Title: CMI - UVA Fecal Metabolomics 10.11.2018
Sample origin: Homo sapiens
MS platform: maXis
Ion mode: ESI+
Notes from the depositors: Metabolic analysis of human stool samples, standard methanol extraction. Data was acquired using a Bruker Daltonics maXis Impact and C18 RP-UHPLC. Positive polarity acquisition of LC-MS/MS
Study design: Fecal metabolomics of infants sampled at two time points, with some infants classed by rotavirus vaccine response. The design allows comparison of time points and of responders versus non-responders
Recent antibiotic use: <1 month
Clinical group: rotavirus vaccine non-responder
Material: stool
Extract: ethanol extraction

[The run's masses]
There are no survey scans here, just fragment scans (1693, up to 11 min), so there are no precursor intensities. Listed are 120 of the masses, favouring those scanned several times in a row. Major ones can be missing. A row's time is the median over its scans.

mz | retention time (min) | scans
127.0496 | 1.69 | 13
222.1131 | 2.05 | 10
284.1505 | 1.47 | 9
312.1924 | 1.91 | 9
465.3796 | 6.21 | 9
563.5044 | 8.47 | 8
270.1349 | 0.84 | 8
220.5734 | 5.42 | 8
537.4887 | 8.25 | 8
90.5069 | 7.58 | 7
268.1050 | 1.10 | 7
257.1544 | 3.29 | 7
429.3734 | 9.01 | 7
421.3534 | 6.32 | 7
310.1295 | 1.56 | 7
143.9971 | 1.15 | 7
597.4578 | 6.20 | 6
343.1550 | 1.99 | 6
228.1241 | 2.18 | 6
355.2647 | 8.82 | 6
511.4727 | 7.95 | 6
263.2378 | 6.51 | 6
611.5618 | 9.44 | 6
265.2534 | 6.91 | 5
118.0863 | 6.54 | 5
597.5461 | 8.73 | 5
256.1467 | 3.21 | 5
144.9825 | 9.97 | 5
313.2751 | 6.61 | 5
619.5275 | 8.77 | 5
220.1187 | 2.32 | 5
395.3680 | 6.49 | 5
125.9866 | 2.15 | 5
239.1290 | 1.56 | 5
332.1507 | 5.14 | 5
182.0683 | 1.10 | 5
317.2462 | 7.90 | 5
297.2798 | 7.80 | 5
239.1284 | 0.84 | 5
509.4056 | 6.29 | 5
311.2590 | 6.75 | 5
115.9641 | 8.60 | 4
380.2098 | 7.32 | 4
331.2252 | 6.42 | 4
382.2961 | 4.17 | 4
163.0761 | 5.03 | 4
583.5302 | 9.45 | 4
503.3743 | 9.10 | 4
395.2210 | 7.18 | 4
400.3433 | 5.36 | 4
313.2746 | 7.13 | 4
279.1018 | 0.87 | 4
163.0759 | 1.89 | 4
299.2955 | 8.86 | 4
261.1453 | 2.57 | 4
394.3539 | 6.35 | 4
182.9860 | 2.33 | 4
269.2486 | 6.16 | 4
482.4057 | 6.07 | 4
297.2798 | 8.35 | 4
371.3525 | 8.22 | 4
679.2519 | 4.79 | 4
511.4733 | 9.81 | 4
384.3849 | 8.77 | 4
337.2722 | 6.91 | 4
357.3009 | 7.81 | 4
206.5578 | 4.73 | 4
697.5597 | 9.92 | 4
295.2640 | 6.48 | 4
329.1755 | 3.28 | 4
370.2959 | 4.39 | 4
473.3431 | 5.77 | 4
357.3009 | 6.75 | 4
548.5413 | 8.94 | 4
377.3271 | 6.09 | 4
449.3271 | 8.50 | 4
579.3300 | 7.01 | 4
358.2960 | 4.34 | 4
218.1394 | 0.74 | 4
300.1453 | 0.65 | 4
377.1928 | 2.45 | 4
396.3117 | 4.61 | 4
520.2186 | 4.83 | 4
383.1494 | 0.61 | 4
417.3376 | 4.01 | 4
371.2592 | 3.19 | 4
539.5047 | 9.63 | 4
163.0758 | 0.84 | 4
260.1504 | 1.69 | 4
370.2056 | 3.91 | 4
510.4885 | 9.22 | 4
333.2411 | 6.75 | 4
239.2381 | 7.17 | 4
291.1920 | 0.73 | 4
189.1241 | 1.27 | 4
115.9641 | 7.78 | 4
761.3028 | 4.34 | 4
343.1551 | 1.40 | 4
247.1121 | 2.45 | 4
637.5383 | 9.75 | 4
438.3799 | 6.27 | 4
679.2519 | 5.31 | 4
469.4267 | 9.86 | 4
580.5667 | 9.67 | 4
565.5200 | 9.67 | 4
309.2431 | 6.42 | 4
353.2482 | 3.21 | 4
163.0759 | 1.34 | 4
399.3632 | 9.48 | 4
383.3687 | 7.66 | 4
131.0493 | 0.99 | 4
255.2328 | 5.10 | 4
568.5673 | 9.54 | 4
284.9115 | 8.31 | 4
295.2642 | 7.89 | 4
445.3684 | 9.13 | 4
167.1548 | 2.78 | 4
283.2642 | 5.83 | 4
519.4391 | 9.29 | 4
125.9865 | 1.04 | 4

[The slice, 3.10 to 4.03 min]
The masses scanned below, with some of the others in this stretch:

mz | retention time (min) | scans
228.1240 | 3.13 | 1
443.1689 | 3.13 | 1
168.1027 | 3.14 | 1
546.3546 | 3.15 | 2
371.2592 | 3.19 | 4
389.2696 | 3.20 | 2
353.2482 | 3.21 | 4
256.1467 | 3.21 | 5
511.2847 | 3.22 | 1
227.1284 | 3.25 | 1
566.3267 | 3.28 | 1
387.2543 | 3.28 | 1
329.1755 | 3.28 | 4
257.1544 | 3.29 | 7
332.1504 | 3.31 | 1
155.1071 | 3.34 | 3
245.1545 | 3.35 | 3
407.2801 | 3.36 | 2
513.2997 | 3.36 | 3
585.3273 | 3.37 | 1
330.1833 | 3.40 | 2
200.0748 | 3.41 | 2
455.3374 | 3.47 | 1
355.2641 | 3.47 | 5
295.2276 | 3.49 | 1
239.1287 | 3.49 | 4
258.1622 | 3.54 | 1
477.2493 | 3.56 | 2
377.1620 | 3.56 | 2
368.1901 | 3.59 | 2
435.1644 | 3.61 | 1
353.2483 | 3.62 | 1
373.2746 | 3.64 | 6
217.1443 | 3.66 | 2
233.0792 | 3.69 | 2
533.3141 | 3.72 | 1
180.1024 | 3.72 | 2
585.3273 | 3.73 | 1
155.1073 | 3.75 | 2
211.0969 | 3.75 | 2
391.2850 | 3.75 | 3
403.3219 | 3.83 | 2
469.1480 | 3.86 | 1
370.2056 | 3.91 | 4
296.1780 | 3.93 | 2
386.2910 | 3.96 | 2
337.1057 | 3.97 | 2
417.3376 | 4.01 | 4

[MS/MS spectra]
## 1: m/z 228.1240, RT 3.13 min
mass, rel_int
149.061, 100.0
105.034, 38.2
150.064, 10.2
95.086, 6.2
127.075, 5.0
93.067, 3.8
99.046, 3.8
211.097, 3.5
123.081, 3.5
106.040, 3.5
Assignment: [M+NH4]+ of C11H14O4; best candidate, uncertain: 2-(2-Hydroxyethoxy)ethyl benzoate, O=C(OCCOCCO)c1ccccc1. Class: Benzene and substituted derivatives. A better scan would help confirm this.
Peak assignments: 95.086 C7H11+ | 105.034 C7H5O+ | 127.075 C7H11O2+ | 149.061 C9H9O2+
Structure candidates for C11H14O4 [M+NH4]+, most likely first: 2-(2-Hydroxyethoxy)ethyl benzoate, O=C(OCCOCCO)c1ccccc1: 0.54 | none of these: 0.46

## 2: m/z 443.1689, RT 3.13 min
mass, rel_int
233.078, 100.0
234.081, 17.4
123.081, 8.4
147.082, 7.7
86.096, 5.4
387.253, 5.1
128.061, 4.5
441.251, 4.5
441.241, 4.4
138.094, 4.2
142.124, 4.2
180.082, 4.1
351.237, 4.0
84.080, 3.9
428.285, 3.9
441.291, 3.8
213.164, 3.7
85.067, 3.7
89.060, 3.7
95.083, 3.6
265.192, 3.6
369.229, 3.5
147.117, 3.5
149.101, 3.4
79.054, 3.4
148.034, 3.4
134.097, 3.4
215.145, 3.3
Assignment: Appears at about the same time as scan 1, and the two masses fit one molecule, C11H14O4, as [M+NH4]+ there and [2M+Na]+ here. That would make the ion C22H28NaO8+.
Peak assignments: 123.081 C8H11O+ | 147.082 C10H11O+ | 233.078 C11H14NaO4+

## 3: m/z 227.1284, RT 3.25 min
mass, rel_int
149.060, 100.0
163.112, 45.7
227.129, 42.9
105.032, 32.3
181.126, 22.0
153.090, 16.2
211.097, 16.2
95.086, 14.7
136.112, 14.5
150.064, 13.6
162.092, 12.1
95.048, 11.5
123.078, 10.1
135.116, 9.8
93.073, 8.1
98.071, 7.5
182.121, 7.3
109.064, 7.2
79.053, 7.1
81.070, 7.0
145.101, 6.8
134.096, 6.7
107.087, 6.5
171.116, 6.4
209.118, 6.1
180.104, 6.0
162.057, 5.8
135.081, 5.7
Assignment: The ion is C12H19O4+.
Peak assignments: 81.070 C6H9+ | 95.086 C7H11+ | 107.087 C8H11+ | 109.064 C7H9O+ | 135.081 C9H11O+ | 145.101 C11H13+ | 149.060 C9H9O2+ | 163.112 C11H15O+ | 209.118 C12H17O3+ | 211.097 C11H15O4+ | 227.129 precursor
Structure candidates for C12H18O4 [M+H]+, most likely first: Senkyunolide N, CCCCC1OC(=O)C2=C1CCC(O)C2O: 0.14 | none of these: 0.86

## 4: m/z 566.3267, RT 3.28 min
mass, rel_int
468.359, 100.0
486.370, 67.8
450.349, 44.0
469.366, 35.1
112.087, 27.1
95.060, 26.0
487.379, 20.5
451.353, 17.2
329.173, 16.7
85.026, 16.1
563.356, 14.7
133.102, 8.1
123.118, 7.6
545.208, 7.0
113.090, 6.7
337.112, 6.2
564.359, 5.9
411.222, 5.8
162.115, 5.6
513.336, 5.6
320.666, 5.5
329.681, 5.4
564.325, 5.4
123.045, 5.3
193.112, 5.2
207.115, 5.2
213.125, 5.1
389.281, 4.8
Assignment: Tentative composition C29H48N3O6S+. Class: Steroids and steroid derivatives.
Peak assignments: 95.060 C5H7N2+ | 112.087 C5H10N3+ | 123.118 C9H15+ | 133.102 C10H13+ | 213.125 C10H17N2O3+ | 329.173 C15H25N2O6+ | 337.112 C17H21O5S+ | 389.281 C23H37N2O3+ | 411.222 C22H35O5S+ | 468.359 C29H46N3O2+ | 469.366 C29H47N3O2+• | 486.370 C29H48N3O3+

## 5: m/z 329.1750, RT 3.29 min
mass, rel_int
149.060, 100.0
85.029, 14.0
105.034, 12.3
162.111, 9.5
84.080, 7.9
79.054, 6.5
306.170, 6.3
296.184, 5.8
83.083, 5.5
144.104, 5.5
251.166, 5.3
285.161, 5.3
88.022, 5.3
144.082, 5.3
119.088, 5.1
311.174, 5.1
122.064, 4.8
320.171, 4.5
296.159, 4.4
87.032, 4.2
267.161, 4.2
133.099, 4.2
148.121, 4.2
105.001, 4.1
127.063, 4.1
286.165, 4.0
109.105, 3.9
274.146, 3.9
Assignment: The ion is C20H25O4+.
Peak assignments: 79.054 C6H7+ | 85.029 C4H5O2+ | 105.034 C7H5O+ | 149.060 C9H9O2+

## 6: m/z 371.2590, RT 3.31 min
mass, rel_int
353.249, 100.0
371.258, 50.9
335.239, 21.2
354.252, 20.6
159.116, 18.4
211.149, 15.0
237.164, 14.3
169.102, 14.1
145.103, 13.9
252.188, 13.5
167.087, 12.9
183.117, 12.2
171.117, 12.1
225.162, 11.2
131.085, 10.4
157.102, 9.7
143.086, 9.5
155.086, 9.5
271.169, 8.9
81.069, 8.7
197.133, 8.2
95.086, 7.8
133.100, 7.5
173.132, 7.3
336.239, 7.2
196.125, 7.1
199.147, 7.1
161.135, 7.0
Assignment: Level 3: related to the [M+H-H2O]+ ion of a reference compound, CC(C=CC(=O)O)C1CCC2C3C(O)CC4CC(O)CCC4(C)C3CCC12C, with -H2 (-2.0157 Da). Ion formula C24H35O3+. The scaffold is a hypothesis.
Peak assignments: 95.086 C7H11+ | 143.086 C11H11+ | 155.086 C12H11+ | 157.102 C12H13+ | 169.102 C13H13+ | 171.117 C13H15+ | 183.117 C14H15+ | 197.133 C15H17+ | 211.149 C16H19+ | 237.164 C18H21+ | 252.188 C19H24+• | 271.169 C18H23O2+ | 335.239 C24H31O+ | 353.249 C24H33O2+ | 371.258 precursor

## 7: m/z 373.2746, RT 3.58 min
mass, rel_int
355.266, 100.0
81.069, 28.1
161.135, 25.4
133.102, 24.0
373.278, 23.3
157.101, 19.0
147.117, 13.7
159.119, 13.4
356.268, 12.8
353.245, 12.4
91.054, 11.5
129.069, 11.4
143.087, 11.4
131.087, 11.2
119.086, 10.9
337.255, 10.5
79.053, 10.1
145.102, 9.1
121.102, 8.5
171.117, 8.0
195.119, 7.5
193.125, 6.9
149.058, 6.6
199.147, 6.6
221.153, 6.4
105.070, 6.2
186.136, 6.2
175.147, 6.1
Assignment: The ion is C24H37O3+.

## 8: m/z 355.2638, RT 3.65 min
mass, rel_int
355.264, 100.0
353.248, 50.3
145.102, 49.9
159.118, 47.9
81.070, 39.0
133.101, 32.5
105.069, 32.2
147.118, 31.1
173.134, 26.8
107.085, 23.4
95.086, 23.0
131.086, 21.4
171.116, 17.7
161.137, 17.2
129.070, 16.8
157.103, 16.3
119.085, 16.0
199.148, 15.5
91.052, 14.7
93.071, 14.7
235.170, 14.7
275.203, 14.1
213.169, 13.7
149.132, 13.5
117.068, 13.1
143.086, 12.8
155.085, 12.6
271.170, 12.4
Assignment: The ion is C24H35O2+.
Peak assignments: 81.070 C6H9+ | 93.071 C7H9+ | 95.086 C7H11+ | 107.085 C8H11+ | 119.085 C9H11+ | 129.070 C10H9+ | 131.086 C10H11+ | 133.101 C10H13+ | 143.086 C11H11+ | 145.102 C11H13+ | 147.118 C11H15+ | 149.132 C11H17+ | 155.085 C12H11+ | 159.118 C12H15+ | 199.148 C15H19+ | 235.170 C15H23O2+ | 271.170 C18H23O2+ | 355.264 precursor
Structure candidates, most likely first: Apocholic acid, CC(CCC(=O)O)C1CCC2=C3CCC4CC(O)CCC4(C)C3CC(O)C21C as [M+H-2H2O]+: 0.07 | CC(CCC(=O)O)C1CCC2C3=CCC4C=CCCC4(C)C3=CCC21C as [M+H]+ (in silico): 0.04 | CC(CCC(=O)O)C1CCC2C3CC(=O)C4CC(O)CCC4(C)C3CCC12C as [M+H-2H2O]+: 0.03 | none of these: 0.86

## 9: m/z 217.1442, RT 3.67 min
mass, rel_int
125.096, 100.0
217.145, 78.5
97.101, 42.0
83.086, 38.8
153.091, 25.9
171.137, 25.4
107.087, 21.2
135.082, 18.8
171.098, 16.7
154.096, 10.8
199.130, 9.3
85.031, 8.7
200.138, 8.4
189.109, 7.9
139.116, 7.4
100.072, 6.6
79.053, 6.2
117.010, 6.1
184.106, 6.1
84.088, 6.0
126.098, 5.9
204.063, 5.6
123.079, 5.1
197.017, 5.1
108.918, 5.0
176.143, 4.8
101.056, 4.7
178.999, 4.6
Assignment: [M+H]+ of C11H20O4; best candidate, uncertain: azelaic acid monoethyl ester, CCOC(=O)CCCCCCCC(=O)O. A better scan would help confirm this.
Peak assignments: 83.086 C6H11+ | 97.101 C7H13+ | 125.096 C8H13O+ | 153.091 C9H13O2+ | 171.137 C10H19O2+ | 217.145 precursor
Structure candidates for C11H20O4 [M+H]+, most likely first: azelaic acid monoethyl ester, CCOC(=O)CCCCCCCC(=O)O: 0.65 | none of these: 0.35

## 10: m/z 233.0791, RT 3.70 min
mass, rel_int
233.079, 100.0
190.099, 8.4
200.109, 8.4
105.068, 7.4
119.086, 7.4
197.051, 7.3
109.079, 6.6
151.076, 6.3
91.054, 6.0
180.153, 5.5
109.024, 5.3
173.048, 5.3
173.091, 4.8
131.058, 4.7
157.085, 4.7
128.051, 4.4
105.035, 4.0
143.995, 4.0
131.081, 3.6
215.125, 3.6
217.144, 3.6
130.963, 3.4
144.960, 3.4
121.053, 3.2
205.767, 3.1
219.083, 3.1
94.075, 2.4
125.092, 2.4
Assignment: Tentative composition C11H14NaO4+.

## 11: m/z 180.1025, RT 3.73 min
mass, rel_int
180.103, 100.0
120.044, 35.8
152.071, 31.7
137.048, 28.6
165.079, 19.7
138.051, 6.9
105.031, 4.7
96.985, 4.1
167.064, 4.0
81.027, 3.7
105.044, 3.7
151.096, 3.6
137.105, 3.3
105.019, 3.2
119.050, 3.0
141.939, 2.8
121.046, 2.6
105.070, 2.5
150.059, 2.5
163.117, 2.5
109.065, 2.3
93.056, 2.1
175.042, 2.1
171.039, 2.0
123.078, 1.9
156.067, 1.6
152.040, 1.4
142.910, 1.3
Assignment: [M+H]+ of C10H13NO2; best candidate, uncertain: ethyl 4-(methylamino)benzoate, CCOC(=O)c1ccc(NC)cc1. Class: Benzene and substituted derivatives.
Peak assignments: 105.070 C8H9+ | 109.065 C7H9O+ | 119.050 C8H7O+ | 120.044 C7H6NO+ | 137.048 C7H7NO2+• | 152.071 C8H10NO2+ | 165.079 C9H11NO2+• | 180.103 precursor
Structure candidates for C10H13NO2 [M+H]+, most likely first: ethyl 4-(methylamino)benzoate, CCOC(=O)c1ccc(NC)cc1: 0.59 | none of these: 0.41

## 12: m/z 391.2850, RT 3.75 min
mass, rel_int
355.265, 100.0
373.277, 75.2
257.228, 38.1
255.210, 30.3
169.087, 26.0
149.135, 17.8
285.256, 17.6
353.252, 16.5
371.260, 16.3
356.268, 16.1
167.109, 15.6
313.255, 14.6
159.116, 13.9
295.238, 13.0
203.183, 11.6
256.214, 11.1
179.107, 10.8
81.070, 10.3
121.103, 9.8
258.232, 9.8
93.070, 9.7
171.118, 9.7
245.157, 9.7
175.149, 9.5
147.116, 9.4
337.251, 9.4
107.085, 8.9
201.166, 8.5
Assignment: The ion is C24H39O4+. A better scan would help confirm this.

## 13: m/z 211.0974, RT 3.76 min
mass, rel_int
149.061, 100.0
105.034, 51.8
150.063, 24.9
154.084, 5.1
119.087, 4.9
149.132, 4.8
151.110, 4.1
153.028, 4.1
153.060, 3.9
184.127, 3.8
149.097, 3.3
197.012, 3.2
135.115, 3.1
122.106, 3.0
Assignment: Likely 2-(2-Hydroxyethoxy)ethyl benzoate, O=C(OCCOCCO)c1ccccc1 (C11H14O4, [M+H]+). Class: Benzene and substituted derivatives. A better scan would help confirm this.
Peak assignments: 105.034 C7H5O+ benzoyl | 149.061 C9H9O2+ (piece *CCOC(=O)c1ccccc1)
Structure candidates for C11H14O4 [M+H]+, most likely first: 2-(2-Hydroxyethoxy)ethyl benzoate, O=C(OCCOCCO)c1ccccc1: 0.77 | none of these: 0.23

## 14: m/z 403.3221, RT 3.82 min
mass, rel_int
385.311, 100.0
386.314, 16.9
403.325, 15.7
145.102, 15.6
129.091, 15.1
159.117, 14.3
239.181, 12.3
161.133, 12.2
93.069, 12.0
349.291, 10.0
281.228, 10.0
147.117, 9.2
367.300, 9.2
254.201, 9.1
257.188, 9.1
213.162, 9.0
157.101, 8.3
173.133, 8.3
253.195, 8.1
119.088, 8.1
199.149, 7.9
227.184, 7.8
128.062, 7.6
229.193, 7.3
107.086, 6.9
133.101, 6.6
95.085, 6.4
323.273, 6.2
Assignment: Tentatively CC(CCC(O)CCO)C1CCC2C3C(O)CC4CC(O)CCC4(C)C3CC(O)C12C or a related isomer (C26H46O5, [M+H-2H2O]+). Class: Steroids and steroid derivatives.
Peak assignments: 95.085 C7H11+ | 107.086 C8H11+ | 129.091 C7H13O2+ | 133.101 C10H13+ | 147.117 C11H15+ | 157.101 C12H13+ | 159.117 C12H15+ | 161.133 C12H17+ | 173.133 C13H17+ | 199.149 C15H19+ | 323.273 C24H35+ | 349.291 C26H37+ | 367.300 C26H39O+ | 385.311 C26H41O2+ | 403.325 precursor

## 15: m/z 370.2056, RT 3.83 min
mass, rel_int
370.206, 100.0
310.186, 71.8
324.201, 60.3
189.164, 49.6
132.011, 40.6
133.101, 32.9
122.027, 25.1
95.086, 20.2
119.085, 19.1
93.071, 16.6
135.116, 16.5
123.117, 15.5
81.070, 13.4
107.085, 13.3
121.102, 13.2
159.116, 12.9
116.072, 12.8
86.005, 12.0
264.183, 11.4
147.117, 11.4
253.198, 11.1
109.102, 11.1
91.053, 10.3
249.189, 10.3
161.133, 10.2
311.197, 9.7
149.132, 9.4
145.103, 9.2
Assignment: Tentative composition C19H32NO4S+.
Peak assignments: 81.070 C6H9+ | 93.071 C7H9+ | 95.086 C7H11+ | 109.102 C8H13+ | 119.085 C9H11+ | 121.102 C9H13+ | 122.027 C3H8NO2S+ | 123.117 C9H15+ | 132.011 C4H6NO2S+ | 133.101 C10H13+ | 135.116 C10H15+ | 147.117 C11H15+ | 161.133 C12H17+ | 189.164 C14H21+ | 249.189 C13H29O2S+ | 370.206 precursor

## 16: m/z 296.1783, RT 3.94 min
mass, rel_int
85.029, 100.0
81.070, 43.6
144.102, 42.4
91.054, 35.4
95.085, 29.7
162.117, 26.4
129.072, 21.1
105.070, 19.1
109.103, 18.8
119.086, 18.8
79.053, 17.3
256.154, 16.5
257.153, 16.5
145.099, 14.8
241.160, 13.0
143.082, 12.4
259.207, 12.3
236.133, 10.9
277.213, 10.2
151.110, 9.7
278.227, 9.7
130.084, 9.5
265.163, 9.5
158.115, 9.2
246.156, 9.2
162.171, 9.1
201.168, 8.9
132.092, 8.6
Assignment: Small ions: 119.086 C9H11+, 105.070 C8H9+, 95.085 C7H11+, 91.054 C7H7+, 85.029 C4H5O2+, 81.070 C6H9+. Possible markers: 91.054 (benzyl or tropylium).

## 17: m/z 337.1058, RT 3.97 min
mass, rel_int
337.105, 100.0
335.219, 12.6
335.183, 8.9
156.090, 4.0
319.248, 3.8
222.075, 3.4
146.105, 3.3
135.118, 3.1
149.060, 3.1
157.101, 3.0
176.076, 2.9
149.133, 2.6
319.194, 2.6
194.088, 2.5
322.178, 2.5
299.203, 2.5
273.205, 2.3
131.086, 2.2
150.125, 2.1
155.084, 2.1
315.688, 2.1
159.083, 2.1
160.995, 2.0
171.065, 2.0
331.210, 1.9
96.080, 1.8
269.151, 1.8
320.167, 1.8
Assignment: Small ions: 157.101 C12H13+, 149.133 C11H17+, 135.118 C10H15+, 131.086 C10H11+, 96.080 C6H10N+.

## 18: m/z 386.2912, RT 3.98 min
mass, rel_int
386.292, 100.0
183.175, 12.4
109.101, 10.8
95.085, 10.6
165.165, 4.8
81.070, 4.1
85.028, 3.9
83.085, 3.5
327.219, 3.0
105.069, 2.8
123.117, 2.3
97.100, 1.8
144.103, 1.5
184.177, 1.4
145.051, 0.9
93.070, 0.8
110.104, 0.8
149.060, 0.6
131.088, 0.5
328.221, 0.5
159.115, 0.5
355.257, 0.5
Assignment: Ion C21H40NO5+, likely [M+H]+ of C21H39NO5; structure open.
Peak assignments: 81.070 C6H9+ | 83.085 C6H11+ | 85.028 C4H5O2+ | 93.070 C7H9+ | 95.085 C7H11+ | 97.100 C7H13+ | 105.069 C8H9+ | 109.101 C8H13+ | 123.117 C9H15+ | 144.103 C7H14NO2+ | 149.060 C9H9O2+ | 165.165 C12H21+ | 183.175 C12H23O+ | 327.219 C18H31O5+ | 386.292 precursor

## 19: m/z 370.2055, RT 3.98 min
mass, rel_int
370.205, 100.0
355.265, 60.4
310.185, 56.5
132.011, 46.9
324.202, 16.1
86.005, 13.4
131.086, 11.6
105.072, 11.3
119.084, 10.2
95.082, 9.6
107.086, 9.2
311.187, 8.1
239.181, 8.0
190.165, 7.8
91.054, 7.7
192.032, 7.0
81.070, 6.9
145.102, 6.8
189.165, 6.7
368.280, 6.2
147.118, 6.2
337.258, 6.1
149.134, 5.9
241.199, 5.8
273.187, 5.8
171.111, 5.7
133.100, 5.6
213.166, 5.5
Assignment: Tentative composition C19H32NO4S+. A better scan would help confirm this.
Peak assignments: 81.070 C6H9+ | 91.054 C7H7+ | 107.086 C8H11+ | 131.086 C10H11+ | 132.011 C4H6NO2S+ | 145.102 C11H13+ | 147.118 C11H15+ | 149.134 C11H17+ | 189.165 C14H21+ | 192.032 C6H10NO4S+ | 213.166 C13H25S+ | 241.199 C15H29S+ | 310.185 C17H28NO2S+ | 370.205 precursor

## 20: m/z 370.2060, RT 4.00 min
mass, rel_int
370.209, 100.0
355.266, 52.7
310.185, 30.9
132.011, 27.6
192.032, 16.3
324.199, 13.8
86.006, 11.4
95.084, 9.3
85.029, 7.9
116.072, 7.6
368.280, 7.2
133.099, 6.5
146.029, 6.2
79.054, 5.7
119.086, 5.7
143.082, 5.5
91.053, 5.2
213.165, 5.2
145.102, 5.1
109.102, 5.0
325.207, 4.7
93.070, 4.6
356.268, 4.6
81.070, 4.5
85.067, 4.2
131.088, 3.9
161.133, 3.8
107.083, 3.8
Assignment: Neutral losses: CH2O2 to 324.199, C2H4O2 to 310.185. Small ions: 161.133 C12H17+, 145.102 C11H13+, 119.086 C9H11+, 109.102 C8H13+, 93.070 C7H9+, 85.029 C4H5O2+, 81.070 C6H9+, 79.054 C6H7+.

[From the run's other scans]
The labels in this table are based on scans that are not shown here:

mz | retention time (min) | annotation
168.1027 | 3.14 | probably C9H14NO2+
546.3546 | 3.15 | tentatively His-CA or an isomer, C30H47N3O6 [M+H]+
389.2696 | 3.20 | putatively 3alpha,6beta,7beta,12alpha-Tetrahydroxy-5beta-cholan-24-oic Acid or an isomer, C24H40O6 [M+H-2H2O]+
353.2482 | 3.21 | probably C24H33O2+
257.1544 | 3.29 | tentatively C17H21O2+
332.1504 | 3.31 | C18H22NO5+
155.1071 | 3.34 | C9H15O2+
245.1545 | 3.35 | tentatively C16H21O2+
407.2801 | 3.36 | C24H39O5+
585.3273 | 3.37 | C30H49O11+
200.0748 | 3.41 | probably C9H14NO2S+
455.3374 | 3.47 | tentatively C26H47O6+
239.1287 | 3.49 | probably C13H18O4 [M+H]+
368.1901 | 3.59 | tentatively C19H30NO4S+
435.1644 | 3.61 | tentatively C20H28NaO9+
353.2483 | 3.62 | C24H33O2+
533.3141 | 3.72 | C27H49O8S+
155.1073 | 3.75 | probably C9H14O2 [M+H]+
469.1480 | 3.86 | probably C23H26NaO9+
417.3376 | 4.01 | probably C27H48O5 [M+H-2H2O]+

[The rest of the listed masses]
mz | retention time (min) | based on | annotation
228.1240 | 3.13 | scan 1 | tentatively 2-(2-Hydroxyethoxy)ethyl benzoate, C11H14O4 [M+NH4]+, usually a lab contaminant
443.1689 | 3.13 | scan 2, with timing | probably [2M+Na]+ of the molecule that gives 228.1240 (tentatively 2-(2-Hydroxyethoxy)ethyl benzoate), usually a lab contaminant
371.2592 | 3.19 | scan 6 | C24H35O3+
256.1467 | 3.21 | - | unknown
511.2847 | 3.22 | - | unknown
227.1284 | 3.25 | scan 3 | C12H19O4+
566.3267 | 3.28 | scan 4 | tentatively C29H48N3O6S+
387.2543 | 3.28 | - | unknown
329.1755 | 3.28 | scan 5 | C20H25O4+
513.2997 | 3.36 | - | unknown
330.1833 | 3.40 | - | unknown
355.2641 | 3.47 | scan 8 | C24H35O2+
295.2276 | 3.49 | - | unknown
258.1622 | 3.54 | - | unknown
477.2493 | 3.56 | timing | probably [2M+H]+ of the molecule that gives 239.1287 (C13H18O4)
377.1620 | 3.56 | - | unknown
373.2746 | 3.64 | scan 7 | probably C24H37O3+
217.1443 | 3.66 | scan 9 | tentatively azelaic acid monoethyl ester, C11H20O4 [M+H]+
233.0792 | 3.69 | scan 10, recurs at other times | tentatively C11H14NaO4+ (perhaps background, or a peak's tail)
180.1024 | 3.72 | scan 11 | tentatively ethyl 4-(methylamino)benzoate, C10H13NO2 [M+H]+
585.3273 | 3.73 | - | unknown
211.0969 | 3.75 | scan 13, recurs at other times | likely 2-(2-Hydroxyethoxy)ethyl benzoate, C11H14O4 [M+H]+, usually a lab contaminant (perhaps background, or a peak's tail)
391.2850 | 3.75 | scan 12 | probably C24H39O4+
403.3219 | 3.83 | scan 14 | tentatively CC(CCC(O)CCO)C1CCC2C3C(O)CC4CC(O)CCC4(C)C3CC(O)C12C or an isomer, C26H46O5 [M+H-2H2O]+
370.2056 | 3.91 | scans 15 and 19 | tentatively C19H32NO4S+
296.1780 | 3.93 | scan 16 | unknown
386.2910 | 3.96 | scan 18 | probably C21H39NO5 [M+H]+
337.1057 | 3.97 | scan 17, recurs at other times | unknown (perhaps background, or a peak's tail)

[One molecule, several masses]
- At 3.13 min, 2 masses probably come from one molecule, tentatively 2-(2-Hydroxyethoxy)ethyl benzoate (C11H14O4), usually a lab contaminant: 228.1240 [M+NH4]+ and 443.1689 [2M+Na]+.
- At 3.49 min, 2 masses probably come from one molecule, C13H18O4: 239.1287 [M+H]+ and 477.2493 [2M+H]+.